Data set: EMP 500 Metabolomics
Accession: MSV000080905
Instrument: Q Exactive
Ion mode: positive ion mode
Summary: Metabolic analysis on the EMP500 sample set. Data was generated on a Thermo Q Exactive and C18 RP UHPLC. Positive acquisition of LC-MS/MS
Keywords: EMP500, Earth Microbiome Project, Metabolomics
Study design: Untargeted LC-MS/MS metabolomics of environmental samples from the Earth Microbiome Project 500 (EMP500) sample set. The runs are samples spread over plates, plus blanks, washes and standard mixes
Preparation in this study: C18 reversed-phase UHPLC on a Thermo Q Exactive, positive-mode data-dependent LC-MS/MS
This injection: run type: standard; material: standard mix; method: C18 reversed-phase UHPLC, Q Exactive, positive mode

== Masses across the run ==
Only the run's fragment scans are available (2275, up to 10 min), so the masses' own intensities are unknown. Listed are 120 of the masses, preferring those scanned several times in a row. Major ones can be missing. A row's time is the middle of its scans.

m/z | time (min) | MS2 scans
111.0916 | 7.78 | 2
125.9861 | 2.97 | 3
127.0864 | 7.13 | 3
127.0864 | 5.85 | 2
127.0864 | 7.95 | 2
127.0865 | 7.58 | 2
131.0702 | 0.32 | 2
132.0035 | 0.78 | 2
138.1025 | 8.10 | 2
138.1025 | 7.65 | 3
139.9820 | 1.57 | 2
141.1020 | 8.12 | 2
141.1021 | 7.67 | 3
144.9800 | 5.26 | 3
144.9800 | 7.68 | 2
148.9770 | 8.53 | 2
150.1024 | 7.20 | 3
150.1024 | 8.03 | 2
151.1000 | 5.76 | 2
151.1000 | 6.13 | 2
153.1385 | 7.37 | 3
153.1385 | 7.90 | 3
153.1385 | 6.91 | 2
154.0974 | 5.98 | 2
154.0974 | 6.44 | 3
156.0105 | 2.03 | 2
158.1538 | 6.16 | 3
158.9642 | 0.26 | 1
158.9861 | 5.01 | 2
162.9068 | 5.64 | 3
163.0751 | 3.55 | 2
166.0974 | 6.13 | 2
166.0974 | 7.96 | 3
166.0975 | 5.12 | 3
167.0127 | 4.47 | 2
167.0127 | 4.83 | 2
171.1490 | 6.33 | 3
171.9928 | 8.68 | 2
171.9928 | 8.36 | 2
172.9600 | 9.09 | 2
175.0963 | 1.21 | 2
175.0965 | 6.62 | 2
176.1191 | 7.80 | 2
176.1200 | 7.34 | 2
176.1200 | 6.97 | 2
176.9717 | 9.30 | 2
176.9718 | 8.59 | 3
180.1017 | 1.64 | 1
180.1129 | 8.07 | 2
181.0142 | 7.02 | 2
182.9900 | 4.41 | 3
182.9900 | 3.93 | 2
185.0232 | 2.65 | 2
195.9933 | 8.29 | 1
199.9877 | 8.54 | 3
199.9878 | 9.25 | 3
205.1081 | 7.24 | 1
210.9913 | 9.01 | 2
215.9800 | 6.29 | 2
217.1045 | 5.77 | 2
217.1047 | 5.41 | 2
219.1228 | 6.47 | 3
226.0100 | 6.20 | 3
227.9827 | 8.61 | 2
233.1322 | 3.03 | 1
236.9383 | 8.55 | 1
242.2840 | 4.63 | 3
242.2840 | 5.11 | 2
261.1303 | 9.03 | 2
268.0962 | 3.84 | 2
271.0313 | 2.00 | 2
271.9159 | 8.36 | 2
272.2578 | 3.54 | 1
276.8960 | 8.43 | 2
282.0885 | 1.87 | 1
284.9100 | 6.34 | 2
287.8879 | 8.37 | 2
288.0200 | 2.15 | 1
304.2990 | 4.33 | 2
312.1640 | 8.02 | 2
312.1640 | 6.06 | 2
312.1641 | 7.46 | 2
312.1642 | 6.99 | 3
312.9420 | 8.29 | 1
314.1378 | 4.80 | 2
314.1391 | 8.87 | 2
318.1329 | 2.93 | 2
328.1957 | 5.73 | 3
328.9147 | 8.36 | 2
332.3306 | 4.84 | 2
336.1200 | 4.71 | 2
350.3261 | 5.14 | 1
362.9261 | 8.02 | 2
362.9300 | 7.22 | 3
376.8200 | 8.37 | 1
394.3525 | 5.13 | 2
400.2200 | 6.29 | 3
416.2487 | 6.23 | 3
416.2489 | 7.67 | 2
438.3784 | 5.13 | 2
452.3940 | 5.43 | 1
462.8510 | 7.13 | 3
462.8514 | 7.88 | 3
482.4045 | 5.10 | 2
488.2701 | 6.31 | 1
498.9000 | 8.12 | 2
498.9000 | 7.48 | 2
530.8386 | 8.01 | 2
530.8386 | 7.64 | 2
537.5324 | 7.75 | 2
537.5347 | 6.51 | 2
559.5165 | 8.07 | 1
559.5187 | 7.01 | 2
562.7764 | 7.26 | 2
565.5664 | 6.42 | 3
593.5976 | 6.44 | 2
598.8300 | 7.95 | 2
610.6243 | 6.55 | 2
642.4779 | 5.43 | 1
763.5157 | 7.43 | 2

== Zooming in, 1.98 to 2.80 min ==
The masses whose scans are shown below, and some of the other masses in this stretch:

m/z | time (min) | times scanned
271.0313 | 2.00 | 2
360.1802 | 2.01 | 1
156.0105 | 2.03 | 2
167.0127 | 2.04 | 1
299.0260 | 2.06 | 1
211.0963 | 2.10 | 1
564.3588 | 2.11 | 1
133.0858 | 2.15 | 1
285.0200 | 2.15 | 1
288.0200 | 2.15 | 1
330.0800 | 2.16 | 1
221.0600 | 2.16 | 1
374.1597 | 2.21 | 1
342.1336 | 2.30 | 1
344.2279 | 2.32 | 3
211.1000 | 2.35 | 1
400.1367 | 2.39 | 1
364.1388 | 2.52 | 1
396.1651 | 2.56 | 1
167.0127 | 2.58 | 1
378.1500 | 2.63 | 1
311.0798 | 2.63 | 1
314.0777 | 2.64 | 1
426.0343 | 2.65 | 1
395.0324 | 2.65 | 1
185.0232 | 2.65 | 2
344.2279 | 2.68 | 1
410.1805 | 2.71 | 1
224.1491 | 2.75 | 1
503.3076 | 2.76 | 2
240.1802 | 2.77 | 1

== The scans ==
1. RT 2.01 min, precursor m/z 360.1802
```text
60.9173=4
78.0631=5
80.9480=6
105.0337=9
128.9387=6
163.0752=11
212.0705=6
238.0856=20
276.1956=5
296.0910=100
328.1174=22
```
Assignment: Ion formula probably C20H26NO5+. A better scan would help confirm this. Much of the strong signal is not assigned to this ion.

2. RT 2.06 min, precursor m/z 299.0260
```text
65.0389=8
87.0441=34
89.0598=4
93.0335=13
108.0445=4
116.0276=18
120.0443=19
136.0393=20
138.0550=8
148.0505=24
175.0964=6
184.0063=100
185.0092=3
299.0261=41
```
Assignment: C10H11N4O3S2+; most likely C10H10N4O3S2 as [M+H]+. No structure assigned. Confidence 0.98. Likely class: Benzene and substituted derivatives.
Candidates for C10H10N4O3S2 [M+H]+, with the chance of each: Cc1nnc(NS(=O)(=O)c2ccc(NC=O)cc2)s1 (in silico) (22%) | other (78%)
Peak formulas, by exact mass: 299.0261 precursor | 184.0063 C7H6NO3S+ | 148.0505 C7H6N3O+ | 138.0550 C7H8NO2+ | 136.0393 C7H6NO2+ | 120.0443 C7H6NO+ | 116.0276 C3H6N3S+ | 93.0335 C6H5O+ | 87.0441 C4H7O2+ | 65.0389 C5H5+

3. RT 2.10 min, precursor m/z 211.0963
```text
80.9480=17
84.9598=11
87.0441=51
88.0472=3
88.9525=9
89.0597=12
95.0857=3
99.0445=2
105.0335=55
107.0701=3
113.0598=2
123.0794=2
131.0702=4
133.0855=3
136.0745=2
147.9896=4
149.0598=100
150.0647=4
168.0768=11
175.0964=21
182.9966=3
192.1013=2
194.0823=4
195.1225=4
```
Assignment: [M+H]+ of C11H14O4; a weak lead is 2-(2-Hydroxyethoxy)ethyl benzoate, O=C(OCCOCCO)c1ccccc1 or something close to it. Confidence 0.52. Likely class: Benzene and substituted derivatives.
Candidates for C11H14O4 [M+H]+, with the chance of each: 2-(2-Hydroxyethoxy)ethyl benzoate, O=C(OCCOCCO)c1ccccc1 (41%) | other (59%)
Peak formulas, by exact mass: 149.0598 C9H9O2+ | 131.0702 C6H11O3+ | 105.0335 C7H5O+ | 89.0597 C4H9O2+ | 87.0441 C4H7O2+

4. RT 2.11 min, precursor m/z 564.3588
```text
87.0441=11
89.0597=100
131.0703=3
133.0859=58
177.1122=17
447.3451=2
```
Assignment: Level 3: C24H50O13 | [M+NH4]+ | dodecaethylene glycol or isomer | OCCOCCOCCOCCOCCOCCOCCOCCOCCOCCOCCOCCO.
Peak formulas, by exact mass: 177.1122 C8H17O4+ | 131.0703 C6H11O3+ | 89.0597 C4H9O2+ | 87.0441 C4H7O2+

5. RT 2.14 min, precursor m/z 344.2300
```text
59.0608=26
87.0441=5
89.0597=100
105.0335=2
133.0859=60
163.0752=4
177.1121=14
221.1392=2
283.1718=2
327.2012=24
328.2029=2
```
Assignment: By mass alone: 89.0597 C4H9O2+, 59.0608 C2H7N2+. Possible markers: 89.0597 (polyethylene glycol unit).

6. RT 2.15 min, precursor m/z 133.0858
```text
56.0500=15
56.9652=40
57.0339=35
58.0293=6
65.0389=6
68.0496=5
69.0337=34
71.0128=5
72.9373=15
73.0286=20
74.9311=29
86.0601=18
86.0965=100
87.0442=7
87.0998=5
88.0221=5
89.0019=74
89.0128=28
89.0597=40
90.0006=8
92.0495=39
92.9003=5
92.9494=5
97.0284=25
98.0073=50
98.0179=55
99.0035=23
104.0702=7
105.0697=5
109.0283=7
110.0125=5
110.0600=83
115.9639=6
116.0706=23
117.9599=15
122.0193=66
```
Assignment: By mass alone: 104.0702 C4H10NO2+, 89.0597 C4H9O2+, 87.0442 C4H7O2+, 86.0601 C4H8NO+, 73.0286 C3H5O2+, 58.0293 C2H4NO+, 57.0339 C3H5O+, 56.0500 C3H6N+. Possible markers: 89.0597 (polyethylene glycol unit).

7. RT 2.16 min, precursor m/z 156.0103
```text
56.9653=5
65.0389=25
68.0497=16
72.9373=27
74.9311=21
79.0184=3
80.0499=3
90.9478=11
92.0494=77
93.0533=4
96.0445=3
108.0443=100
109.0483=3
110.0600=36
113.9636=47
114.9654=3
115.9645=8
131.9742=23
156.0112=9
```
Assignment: C6H6NO2S+; most likely C6H5NO2S as [M+H]+. No structure assigned. Confidence 0.85.
Peak formulas, by exact mass: 156.0112 precursor | 113.9636 C3NO2S+ | 108.0443 C6H6NO+ | 92.0494 C6H6N+ | 68.0497 C4H6N+ | 65.0389 C5H5+

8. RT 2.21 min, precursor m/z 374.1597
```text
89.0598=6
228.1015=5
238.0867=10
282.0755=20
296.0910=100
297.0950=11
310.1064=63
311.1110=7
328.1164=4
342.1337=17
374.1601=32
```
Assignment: C20H24NO6+; most likely C20H23NO6 as [M+H]+. No structure assigned. Confidence 0.95.
Peak formulas, by exact mass: 374.1601 precursor | 342.1337 C19H20NO5+ | 310.1064 C18H16NO4+ | 296.0910 C17H14NO4+ | 238.0867 C15H12NO2+ | 228.1015 C14H14NO2+ | 89.0598 C4H9O2+

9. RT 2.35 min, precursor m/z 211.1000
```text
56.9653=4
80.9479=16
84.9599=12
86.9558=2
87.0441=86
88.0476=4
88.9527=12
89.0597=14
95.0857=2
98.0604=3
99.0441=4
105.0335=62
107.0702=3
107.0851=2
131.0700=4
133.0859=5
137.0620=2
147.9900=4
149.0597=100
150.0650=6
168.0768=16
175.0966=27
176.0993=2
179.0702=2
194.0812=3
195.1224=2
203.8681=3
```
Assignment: By mass alone: 89.0597 C4H9O2+.

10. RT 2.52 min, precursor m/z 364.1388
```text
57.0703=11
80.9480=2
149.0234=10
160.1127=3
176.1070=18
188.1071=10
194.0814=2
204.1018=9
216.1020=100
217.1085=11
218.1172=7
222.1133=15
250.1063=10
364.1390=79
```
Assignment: Formula candidates: C18H22NO7+ 0.87. Assuming C18H22NO7+: fragment formulas: 250.1063 C13H16NO4+, 222.1133 C12H16NO3+, 218.1172 C13H16NO2+, 216.1020 C13H14NO2+, 204.1018 C12H14NO2+, 188.1071 C12H14NO+, 176.1070 C11H14NO+, 149.0234 C8H5O3+, 57.0703 C4H9+. Neutral losses: C6H8O6 to 188.1071.

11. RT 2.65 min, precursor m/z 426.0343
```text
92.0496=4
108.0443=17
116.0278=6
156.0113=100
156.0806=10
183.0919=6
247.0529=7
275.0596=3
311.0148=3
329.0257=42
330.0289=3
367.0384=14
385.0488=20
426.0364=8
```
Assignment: C15H16N5O4S3+; most likely C15H15N5O4S3 as [M+H]+. No structure assigned. Confidence 0.98. Likely class: Benzene and substituted derivatives.
Candidates for C15H15N5O4S3 [M+H]+, with the chance of each: Cc1nnc(NS(=O)(=O)c2ccc(NS(=O)(=O)c3ccc(N)cc3)cc2)s1 (in silico) (22%) | other (78%)
Peak formulas, by exact mass: 426.0364 precursor | 329.0257 C10H11N5O4S2+• | 247.0529 C12H11N2O2S+ | 156.0806 C11H10N+ | 156.0113 C6H6NO2S+ | 116.0278 C3H6N3S+ | 108.0443 C6H6NO+

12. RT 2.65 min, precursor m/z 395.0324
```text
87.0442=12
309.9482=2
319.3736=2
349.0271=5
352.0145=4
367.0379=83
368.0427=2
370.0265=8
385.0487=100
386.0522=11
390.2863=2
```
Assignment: Neutral losses: CO to 367.0379. By mass alone: 87.0442 C4H7O2+.

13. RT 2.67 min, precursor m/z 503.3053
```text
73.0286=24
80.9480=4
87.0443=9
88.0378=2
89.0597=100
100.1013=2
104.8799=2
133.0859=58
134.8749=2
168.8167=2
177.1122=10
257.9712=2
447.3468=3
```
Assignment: [M+H]+ of C22H46O12; best candidate, uncertain: undecaethylene glycol, OCCOCCOCCOCCOCCOCCOCCOCCOCCOCCOCCO. Confidence 0.57. Likely class: Organooxygen compounds.
Candidates for C22H46O12 [M+H]+, with the chance of each: undecaethylene glycol, OCCOCCOCCOCCOCCOCCOCCOCCOCCOCCOCCO (57%) | other (43%)
Peak formulas, by exact mass: 177.1122 C8H17O4+ | 89.0597 C4H9O2+ | 87.0443 C4H7O2+ | 73.0286 C3H5O2+

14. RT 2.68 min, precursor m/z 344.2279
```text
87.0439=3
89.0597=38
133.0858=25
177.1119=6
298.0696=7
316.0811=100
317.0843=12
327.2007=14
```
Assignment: Ion formula probably C14H34NO8+. Much of the strong signal is not assigned to this ion.

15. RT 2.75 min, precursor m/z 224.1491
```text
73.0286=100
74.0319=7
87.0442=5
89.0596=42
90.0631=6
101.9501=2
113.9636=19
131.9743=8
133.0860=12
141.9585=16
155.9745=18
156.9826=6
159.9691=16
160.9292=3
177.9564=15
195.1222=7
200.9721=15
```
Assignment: Ion formula probably C9H22NO5+. Confidence 0.61.
Peak formulas, by exact mass: 195.1222 C8H19O5+ | 89.0596 C4H9O2+ | 87.0442 C4H7O2+ | 73.0286 C3H5O2+

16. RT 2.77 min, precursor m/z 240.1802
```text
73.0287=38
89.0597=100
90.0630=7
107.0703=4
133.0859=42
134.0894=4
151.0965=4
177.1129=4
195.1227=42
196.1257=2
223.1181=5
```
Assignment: [M+NH4]+ of C10H22O5; best candidate, uncertain: 3,6,9,12-Tetraoxatetradecan-1-ol, CCOCCOCCOCCOCCO. Confidence 0.54.
Candidates for C10H22O5 [M+NH4]+, with the chance of each: 3,6,9,12-Tetraoxatetradecan-1-ol, CCOCCOCCOCCOCCO (54%) | other (46%)
Peak formulas, by exact mass: 195.1227 C8H19O5+ | 177.1129 C8H17O4+ | 107.0703 C4H11O3+ | 89.0597 C4H9O2+ | 73.0287 C3H5O2+

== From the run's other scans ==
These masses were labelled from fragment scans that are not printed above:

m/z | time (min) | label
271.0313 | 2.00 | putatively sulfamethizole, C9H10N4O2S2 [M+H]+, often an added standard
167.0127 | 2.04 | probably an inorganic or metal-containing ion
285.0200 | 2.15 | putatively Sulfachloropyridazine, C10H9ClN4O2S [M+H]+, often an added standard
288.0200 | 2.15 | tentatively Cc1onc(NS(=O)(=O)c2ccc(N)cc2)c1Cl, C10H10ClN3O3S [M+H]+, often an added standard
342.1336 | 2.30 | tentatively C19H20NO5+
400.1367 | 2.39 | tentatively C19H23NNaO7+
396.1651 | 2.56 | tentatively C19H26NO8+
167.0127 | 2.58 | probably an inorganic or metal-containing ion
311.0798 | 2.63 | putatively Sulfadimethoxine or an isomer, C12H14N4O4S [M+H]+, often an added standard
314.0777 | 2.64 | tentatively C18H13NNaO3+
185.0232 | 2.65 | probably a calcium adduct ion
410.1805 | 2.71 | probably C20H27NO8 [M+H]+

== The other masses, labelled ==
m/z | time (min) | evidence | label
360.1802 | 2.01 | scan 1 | tentatively C20H26NO5+ (the spectrum may be mixed)
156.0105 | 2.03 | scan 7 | probably C6H5NO2S [M+H]+
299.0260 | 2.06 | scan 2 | probably C10H10N4O3S2 [M+H]+
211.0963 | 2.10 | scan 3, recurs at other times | tentatively 2-(2-Hydroxyethoxy)ethyl benzoate or an isomer, C11H14O4 [M+H]+, usually a lab contaminant (perhaps background, or a peak's tail)
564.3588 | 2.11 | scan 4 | tentatively dodecaethylene glycol or an isomer, C24H50O13 [M+NH4]+, usually a lab contaminant
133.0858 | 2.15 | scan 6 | unknown
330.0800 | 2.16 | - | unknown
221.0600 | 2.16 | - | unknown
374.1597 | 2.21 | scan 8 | probably C20H23NO6 [M+H]+
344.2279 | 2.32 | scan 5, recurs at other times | unknown (perhaps background, or a peak's tail)
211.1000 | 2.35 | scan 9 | unknown
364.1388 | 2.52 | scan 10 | unknown
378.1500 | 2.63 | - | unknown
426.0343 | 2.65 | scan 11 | probably C15H15N5O4S3 [M+H]+
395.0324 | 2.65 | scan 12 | unknown
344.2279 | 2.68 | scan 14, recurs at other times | tentatively C14H34NO8+ (the spectrum may be mixed) (perhaps background, or a peak's tail)
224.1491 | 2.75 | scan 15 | tentatively C9H22NO5+
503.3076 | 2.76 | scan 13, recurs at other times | tentatively undecaethylene glycol, C22H46O12 [M+H]+, usually a lab contaminant (perhaps background, or a peak's tail)
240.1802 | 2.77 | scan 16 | tentatively 3,6,9,12-Tetraoxatetradecan-1-ol, C10H22O5 [M+NH4]+, usually a lab contaminant